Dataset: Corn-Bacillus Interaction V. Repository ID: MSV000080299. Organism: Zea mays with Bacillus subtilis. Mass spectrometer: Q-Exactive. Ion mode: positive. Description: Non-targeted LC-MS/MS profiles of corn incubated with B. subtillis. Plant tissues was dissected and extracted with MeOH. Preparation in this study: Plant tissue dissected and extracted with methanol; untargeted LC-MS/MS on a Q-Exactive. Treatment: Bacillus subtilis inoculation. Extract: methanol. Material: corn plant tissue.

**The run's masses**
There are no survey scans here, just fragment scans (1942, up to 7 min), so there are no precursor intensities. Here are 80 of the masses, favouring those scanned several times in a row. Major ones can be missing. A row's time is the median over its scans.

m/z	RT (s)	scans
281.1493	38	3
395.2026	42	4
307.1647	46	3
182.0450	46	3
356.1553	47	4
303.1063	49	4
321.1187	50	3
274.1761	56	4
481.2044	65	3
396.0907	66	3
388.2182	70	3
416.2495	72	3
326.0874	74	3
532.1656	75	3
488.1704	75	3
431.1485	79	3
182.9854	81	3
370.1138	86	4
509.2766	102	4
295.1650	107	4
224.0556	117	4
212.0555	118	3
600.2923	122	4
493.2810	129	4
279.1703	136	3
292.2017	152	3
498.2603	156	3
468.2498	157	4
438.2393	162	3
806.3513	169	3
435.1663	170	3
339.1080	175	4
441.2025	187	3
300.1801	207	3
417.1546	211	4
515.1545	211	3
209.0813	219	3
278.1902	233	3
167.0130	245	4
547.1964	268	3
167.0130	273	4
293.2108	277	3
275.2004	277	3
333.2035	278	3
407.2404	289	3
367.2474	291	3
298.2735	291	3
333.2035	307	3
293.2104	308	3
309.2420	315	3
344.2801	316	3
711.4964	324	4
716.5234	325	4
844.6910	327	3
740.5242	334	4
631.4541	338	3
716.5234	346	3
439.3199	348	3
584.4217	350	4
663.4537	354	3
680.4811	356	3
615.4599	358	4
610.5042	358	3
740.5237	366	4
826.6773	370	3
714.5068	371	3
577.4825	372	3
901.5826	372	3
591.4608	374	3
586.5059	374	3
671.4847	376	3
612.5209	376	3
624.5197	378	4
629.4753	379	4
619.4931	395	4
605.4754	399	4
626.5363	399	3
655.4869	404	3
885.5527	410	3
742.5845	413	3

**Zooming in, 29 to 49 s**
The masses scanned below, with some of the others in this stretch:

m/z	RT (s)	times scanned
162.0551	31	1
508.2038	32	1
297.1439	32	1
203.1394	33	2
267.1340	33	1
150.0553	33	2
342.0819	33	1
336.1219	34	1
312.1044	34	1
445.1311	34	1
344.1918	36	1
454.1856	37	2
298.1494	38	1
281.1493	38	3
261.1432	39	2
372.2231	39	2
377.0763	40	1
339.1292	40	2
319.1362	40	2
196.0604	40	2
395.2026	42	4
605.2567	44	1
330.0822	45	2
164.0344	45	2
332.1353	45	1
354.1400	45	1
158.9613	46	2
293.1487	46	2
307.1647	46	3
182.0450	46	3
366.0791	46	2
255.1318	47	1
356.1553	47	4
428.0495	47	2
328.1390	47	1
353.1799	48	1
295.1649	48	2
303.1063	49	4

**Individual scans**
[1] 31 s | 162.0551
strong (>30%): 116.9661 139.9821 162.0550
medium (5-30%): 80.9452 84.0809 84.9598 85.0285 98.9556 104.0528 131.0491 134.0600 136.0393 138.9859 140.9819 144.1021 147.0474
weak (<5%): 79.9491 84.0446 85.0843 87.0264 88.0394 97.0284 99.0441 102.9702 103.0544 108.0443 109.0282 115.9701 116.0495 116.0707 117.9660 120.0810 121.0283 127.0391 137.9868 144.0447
Tentative composition C9H8NO2+. This ion alone may not settle the call. Much of the strong signal is not assigned to this ion.

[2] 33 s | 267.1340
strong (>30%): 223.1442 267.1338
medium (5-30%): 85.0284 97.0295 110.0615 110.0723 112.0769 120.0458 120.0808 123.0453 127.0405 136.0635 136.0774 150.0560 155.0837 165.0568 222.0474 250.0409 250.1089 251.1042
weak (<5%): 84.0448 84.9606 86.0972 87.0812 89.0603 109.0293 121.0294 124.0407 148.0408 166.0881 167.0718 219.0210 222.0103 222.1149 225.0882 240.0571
Tentative composition C13H19N2O4+. This scan alone may not settle the call. Estimated probability 0.74.
Peaks: m/z 84.0448 C4H6NO+; m/z 85.0284 C4H5O2+; m/z 86.0972 C5H12N+; m/z 87.0812 C5H11O+; m/z 89.0603 C4H9O2+; m/z 109.0293 C6H5O2+; m/z 120.0808 C8H10N+; m/z 121.0294 C7H5O2+; m/z 136.0635 C7H8N2O+•; m/z 150.0560 C8H8NO2+; m/z 165.0568 C12H7N+•; m/z 223.1442 C12H19N2O2+ (CO2 lost); m/z 225.0882 C10H13N2O4+ (C3H6 lost); m/z 250.1089 C13H16NO4+ (NH3 lost); m/z 251.1042 C12H15N2O4+ (CH4 lost); m/z 267.1338 C13H19N2O4+ (precursor)

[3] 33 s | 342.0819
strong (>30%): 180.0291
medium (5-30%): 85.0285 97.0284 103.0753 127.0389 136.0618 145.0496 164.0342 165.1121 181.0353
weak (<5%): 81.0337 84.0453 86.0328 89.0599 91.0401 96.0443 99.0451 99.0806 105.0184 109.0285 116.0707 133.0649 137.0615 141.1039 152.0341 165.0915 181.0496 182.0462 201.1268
Likely formula C14H15NO9 ([M+H]+, ion C14H16NO9+). Estimated probability 0.85.
Peaks: m/z 85.0285 C4H5O2+; m/z 97.0284 C5H5O2+; m/z 103.0753 C5H11O2+; m/z 127.0389 C6H7O3+; m/z 145.0496 C6H9O4+; m/z 152.0341 C7H6NO3+; m/z 164.0342 C8H6NO3+; m/z 180.0291 C8H6NO4+

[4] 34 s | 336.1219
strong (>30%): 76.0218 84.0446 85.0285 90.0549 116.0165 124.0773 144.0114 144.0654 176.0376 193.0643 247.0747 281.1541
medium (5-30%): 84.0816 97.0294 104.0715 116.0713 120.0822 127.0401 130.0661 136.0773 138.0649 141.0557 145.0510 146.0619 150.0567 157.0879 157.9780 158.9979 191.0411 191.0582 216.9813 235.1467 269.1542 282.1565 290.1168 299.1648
Tentative composition C12H22N3O6S+. Estimated probability 0.59.
Peaks: m/z 76.0218 C2H6NS+; m/z 84.0446 C4H6NO+; m/z 84.0816 C5H10N+; m/z 85.0285 C4H5O2+; m/z 90.0549 C3H8NO2+; m/z 97.0294 C5H5O2+; m/z 104.0715 C4H10NO2+; m/z 116.0165 C4H6NOS+; m/z 116.0713 C5H10NO2+; m/z 130.0661 C9H8N+; m/z 141.0557 C7H9O3+; m/z 144.0114 C5H6NO2S+; m/z 144.0654 C6H10NO3+; m/z 157.9780 C4H2N2O3S+•; m/z 158.9979 C5H5NO3S+•; m/z 176.0376 C6H10NO3S+; m/z 191.0411 C10H9NOS+•; m/z 193.0643 C6H13N2O3S+; m/z 247.0747 C9H15N2O4S+ (C3H7NO2 lost); m/z 290.1168 C11H20N3O4S+ (CH2O2 lost)
Structure candidates for C12H21N3O6S [M+H]+, most likely first: Glutathione ethyl ester, CCOC(=O)CNC(=O)C(CS)NC(=O)CCC(N)C(=O)O (0.14); CC(NC(=O)C(CS)NC(=O)CCCC(N)C(=O)O)C(=O)O (0.05); none of these (0.81)

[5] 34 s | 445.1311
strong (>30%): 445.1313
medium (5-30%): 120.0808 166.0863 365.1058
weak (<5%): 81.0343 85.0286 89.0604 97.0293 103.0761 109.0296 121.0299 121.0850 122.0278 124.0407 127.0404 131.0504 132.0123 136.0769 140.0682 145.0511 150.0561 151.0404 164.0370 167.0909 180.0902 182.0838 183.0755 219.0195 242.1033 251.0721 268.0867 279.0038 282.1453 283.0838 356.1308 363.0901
By mass alone: 120.0808 C8H10N+, 97.0293 C5H5O2+, 85.0286 C4H5O2+. Commonly read as 120.0808 (phenylalanine immonium), though other structures fit.

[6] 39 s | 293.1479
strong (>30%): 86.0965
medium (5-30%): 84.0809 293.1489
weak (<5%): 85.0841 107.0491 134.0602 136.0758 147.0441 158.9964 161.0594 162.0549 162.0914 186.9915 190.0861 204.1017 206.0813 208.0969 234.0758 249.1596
Likely formula C15H20N2O4 ([M+H]+, ion C15H21N2O4+). Estimated probability 0.74. Class: Carboxylic acids and derivatives.
Peaks: m/z 84.0809 C5H10N+; m/z 86.0965 C5H12N+; m/z 162.0914 C10H12NO+; m/z 234.0758 C12H12NO4+ (C3H9N lost); m/z 293.1489 C15H21N2O4+ (precursor)

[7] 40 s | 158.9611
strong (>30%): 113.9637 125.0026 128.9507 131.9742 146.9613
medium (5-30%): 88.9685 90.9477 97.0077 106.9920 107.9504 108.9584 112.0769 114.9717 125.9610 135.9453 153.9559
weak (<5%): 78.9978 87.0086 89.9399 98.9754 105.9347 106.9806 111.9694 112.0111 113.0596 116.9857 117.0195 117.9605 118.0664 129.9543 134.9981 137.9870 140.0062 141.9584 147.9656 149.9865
Reads as inorganic or metal-containing ion. Estimated probability 0.80.

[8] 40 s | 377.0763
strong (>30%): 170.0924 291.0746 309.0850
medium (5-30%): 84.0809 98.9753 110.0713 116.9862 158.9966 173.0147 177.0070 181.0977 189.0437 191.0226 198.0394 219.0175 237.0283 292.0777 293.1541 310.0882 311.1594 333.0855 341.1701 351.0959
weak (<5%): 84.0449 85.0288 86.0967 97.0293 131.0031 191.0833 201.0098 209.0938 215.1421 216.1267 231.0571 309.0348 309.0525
Mass differences fit C3H2O3 to 291.0746. By mass alone: 84.0809 C5H10N+. Candidate ion formulas, none certain: C12H17N4O8S+ 0.37.

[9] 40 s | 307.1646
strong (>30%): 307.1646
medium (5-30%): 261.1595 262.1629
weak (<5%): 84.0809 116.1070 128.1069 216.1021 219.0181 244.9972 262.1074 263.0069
Tentative composition C16H23N2O4+. This scan alone may not settle the call. Estimated probability 0.63.
Peaks: m/z 84.0809 C5H10N+; m/z 128.1069 C7H14NO+; m/z 216.1021 C13H14NO2+ (C3H9NO2 lost); m/z 261.1595 C15H21N2O2+ (CH2O2 lost); m/z 307.1646 C16H23N2O4+ (precursor)

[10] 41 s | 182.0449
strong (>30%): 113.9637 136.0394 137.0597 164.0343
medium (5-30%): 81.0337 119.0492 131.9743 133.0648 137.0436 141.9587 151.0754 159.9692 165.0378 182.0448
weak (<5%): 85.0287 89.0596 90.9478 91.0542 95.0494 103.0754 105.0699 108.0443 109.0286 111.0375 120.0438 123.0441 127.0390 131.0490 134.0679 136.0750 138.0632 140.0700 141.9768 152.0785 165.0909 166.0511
Likely DIBOA, O=C1C(O)Oc2ccccc2N1O or a close isomer (C8H7NO4, [M+H]+). Estimated probability 0.74.
Peaks: m/z 81.0337 C5H5O+; m/z 136.0394 C7H6NO2+ (CH2O2 lost); m/z 164.0343 C8H6NO3+ (H2O lost); m/z 182.0448 C8H8NO4+ (precursor)
Structure candidates for C8H7NO4 [M+H]+, most likely first: DIBOA, O=C1C(O)Oc2ccccc2N1O (0.45); O=C1Nc2ccc(O)cc2OC1O (0.04); none of these (0.51)

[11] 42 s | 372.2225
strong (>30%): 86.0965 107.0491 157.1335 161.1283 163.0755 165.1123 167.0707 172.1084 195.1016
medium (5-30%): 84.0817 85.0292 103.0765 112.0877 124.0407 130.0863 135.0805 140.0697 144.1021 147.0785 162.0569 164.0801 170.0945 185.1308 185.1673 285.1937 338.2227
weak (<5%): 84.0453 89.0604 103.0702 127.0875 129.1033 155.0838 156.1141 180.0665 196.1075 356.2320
By mass alone: 144.1021 C7H14NO2+, 86.0965 C5H12N+, 85.0292 C4H5O2+, 84.0817 C5H10N+. Commonly read as 86.0965 (leucine or isoleucine immonium), though other structures fit. Candidate ion formulas, none certain: C15H34NO9+ 0.25.

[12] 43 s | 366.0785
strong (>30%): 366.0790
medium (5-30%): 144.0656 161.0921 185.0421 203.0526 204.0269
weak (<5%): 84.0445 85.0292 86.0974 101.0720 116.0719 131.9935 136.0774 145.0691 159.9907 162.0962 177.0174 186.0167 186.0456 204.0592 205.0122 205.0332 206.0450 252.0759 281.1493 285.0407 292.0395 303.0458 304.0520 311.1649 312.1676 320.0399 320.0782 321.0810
Likely formula C14H17NO9 ([M+Na]+, ion C14H17NNaO9+). This scan alone may not settle the call. Estimated probability 0.90.
Peaks: m/z 84.0445 C4H6NO+; m/z 85.0292 C4H5O2+; m/z 86.0974 C5H12N+; m/z 131.9935 C3H2NO5+; m/z 144.0656 C6H10NO3+; m/z 177.0174 C9H5O4+; m/z 185.0421 C6H10NaO5+; m/z 186.0167 C8H5NNaO3+; m/z 203.0526 C6H12NaO6+; m/z 204.0269 C8H7NNaO4+; m/z 206.0450 C10H8NO4+; m/z 366.0790 C14H17NNaO9+ (precursor)

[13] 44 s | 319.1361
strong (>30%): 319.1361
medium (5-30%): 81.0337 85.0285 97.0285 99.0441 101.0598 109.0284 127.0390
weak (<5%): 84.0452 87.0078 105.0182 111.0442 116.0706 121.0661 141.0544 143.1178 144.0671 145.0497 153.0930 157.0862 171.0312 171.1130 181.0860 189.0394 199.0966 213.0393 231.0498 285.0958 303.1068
Likely formula C12H24O8 ([M+Na]+, ion C12H24NaO8+). This scan alone may not settle the call. Estimated probability 0.82.
Peaks: m/z 81.0337 C5H5O+; m/z 85.0285 C4H5O2+; m/z 87.0078 C3H3O3+; m/z 97.0285 C5H5O2+; m/z 99.0441 C5H7O2+; m/z 101.0598 C5H9O2+; m/z 105.0182 C3H5O4+; m/z 109.0284 C6H5O2+; m/z 111.0442 C6H7O2+; m/z 127.0390 C6H7O3+; m/z 141.0544 C7H9O3+; m/z 145.0497 C6H9O4+; m/z 157.0862 C8H13O3+; m/z 181.0860 C10H13O3+; m/z 199.0966 C10H15O4+; m/z 303.1068 C11H20NaO8+ (CH4 lost); m/z 319.1361 C12H24NaO8+ (precursor)

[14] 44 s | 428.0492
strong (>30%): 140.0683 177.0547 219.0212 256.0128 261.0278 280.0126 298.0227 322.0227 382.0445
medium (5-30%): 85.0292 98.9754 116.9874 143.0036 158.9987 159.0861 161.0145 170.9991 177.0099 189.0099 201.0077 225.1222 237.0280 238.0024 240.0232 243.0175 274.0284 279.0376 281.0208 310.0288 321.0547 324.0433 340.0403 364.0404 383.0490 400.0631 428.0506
Reads as metal adduct ion. Estimated probability 0.63.

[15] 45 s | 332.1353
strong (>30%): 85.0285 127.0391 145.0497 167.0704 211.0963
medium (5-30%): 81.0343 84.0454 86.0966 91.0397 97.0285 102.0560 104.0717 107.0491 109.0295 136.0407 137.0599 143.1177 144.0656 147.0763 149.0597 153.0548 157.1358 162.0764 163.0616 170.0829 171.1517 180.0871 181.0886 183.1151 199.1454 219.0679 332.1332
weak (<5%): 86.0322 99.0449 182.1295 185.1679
Tentative composition C14H22NO8+. Estimated probability 0.59.
Peaks: m/z 81.0343 C5H5O+; m/z 84.0454 C4H6NO+; m/z 85.0285 C4H5O2+; m/z 86.0966 C5H12N+; m/z 91.0397 C3H7O3+; m/z 97.0285 C5H5O2+; m/z 99.0449 C5H7O2+; m/z 107.0491 C7H7O+; m/z 127.0391 C6H7O3+; m/z 137.0599 C8H9O2+; m/z 144.0656 C6H10NO3+; m/z 145.0497 C6H9O4+; m/z 149.0597 C9H9O2+; m/z 153.0548 C8H9O3+; m/z 162.0764 C6H12NO4+; m/z 167.0704 C9H11O3+; m/z 180.0871 C6H14NO5+; m/z 181.0886 C13H11N+•; m/z 211.0963 C11H15O4+; m/z 332.1332 C14H22NO8+ (precursor)
Structure candidates for C14H18O8 [M+NH4]+, most likely first: COC(=O)c1ccc(OC2OC(CO)C(O)C(O)C2O)cc1 (0.13); COC(=O)CC1OC(Oc2ccc(O)cc2)C(O)C(O)C1O (0.05); none of these (0.82)

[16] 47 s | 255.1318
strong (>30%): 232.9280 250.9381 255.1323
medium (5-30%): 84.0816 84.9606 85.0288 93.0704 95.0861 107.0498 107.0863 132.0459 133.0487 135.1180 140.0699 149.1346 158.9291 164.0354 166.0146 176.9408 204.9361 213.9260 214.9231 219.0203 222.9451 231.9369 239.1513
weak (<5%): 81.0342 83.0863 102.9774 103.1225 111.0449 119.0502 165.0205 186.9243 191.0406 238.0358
Tentative composition C10H20N2NaO4+. This ion alone may not settle the call. Much of the strong signal is not assigned to this ion.

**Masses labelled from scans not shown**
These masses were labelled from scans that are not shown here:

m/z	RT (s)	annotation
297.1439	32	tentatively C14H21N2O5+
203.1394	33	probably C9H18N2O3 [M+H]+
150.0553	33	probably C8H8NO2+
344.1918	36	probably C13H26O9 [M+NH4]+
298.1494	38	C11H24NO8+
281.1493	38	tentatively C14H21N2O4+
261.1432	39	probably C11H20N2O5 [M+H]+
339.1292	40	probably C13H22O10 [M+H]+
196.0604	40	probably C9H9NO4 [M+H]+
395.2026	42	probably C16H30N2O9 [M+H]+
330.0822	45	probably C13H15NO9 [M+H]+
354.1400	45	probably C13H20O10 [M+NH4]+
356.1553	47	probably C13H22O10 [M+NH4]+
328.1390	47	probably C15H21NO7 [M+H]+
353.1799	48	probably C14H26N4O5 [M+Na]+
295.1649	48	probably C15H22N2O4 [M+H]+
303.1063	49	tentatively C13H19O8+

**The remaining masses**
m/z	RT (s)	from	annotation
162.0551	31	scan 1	tentatively C9H8NO2+ (the spectrum may be mixed)
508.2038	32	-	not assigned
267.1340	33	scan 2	tentatively C13H19N2O4+
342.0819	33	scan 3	probably C14H15NO9 [M+H]+
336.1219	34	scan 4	tentatively C12H22N3O6S+
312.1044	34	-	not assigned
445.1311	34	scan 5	not assigned
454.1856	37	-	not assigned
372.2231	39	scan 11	not assigned
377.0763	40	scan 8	not assigned
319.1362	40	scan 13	probably C12H24O8 [M+Na]+
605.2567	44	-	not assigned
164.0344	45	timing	probably [M+H-H2O]+ of the molecule that gives 182.0450 (likely DIBOA or an isomer)
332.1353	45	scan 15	tentatively C14H22NO8+
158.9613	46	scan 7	probably an inorganic or metal-containing ion
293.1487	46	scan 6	probably C15H20N2O4 [M+H]+
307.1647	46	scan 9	tentatively C16H23N2O4+
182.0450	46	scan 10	likely DIBOA or an isomer, C8H7NO4 [M+H]+
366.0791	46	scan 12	probably C14H17NO9 [M+Na]+
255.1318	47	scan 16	tentatively C10H20N2NaO4+ (the spectrum may be mixed)
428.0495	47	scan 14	probably a metal adduct ion

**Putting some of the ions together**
- At 46 s, 2 masses probably come from one molecule, likely DIBOA or an isomer (C8H7NO4): 182.0450 [M+H]+ and 164.0344 [M+H-H2O]+.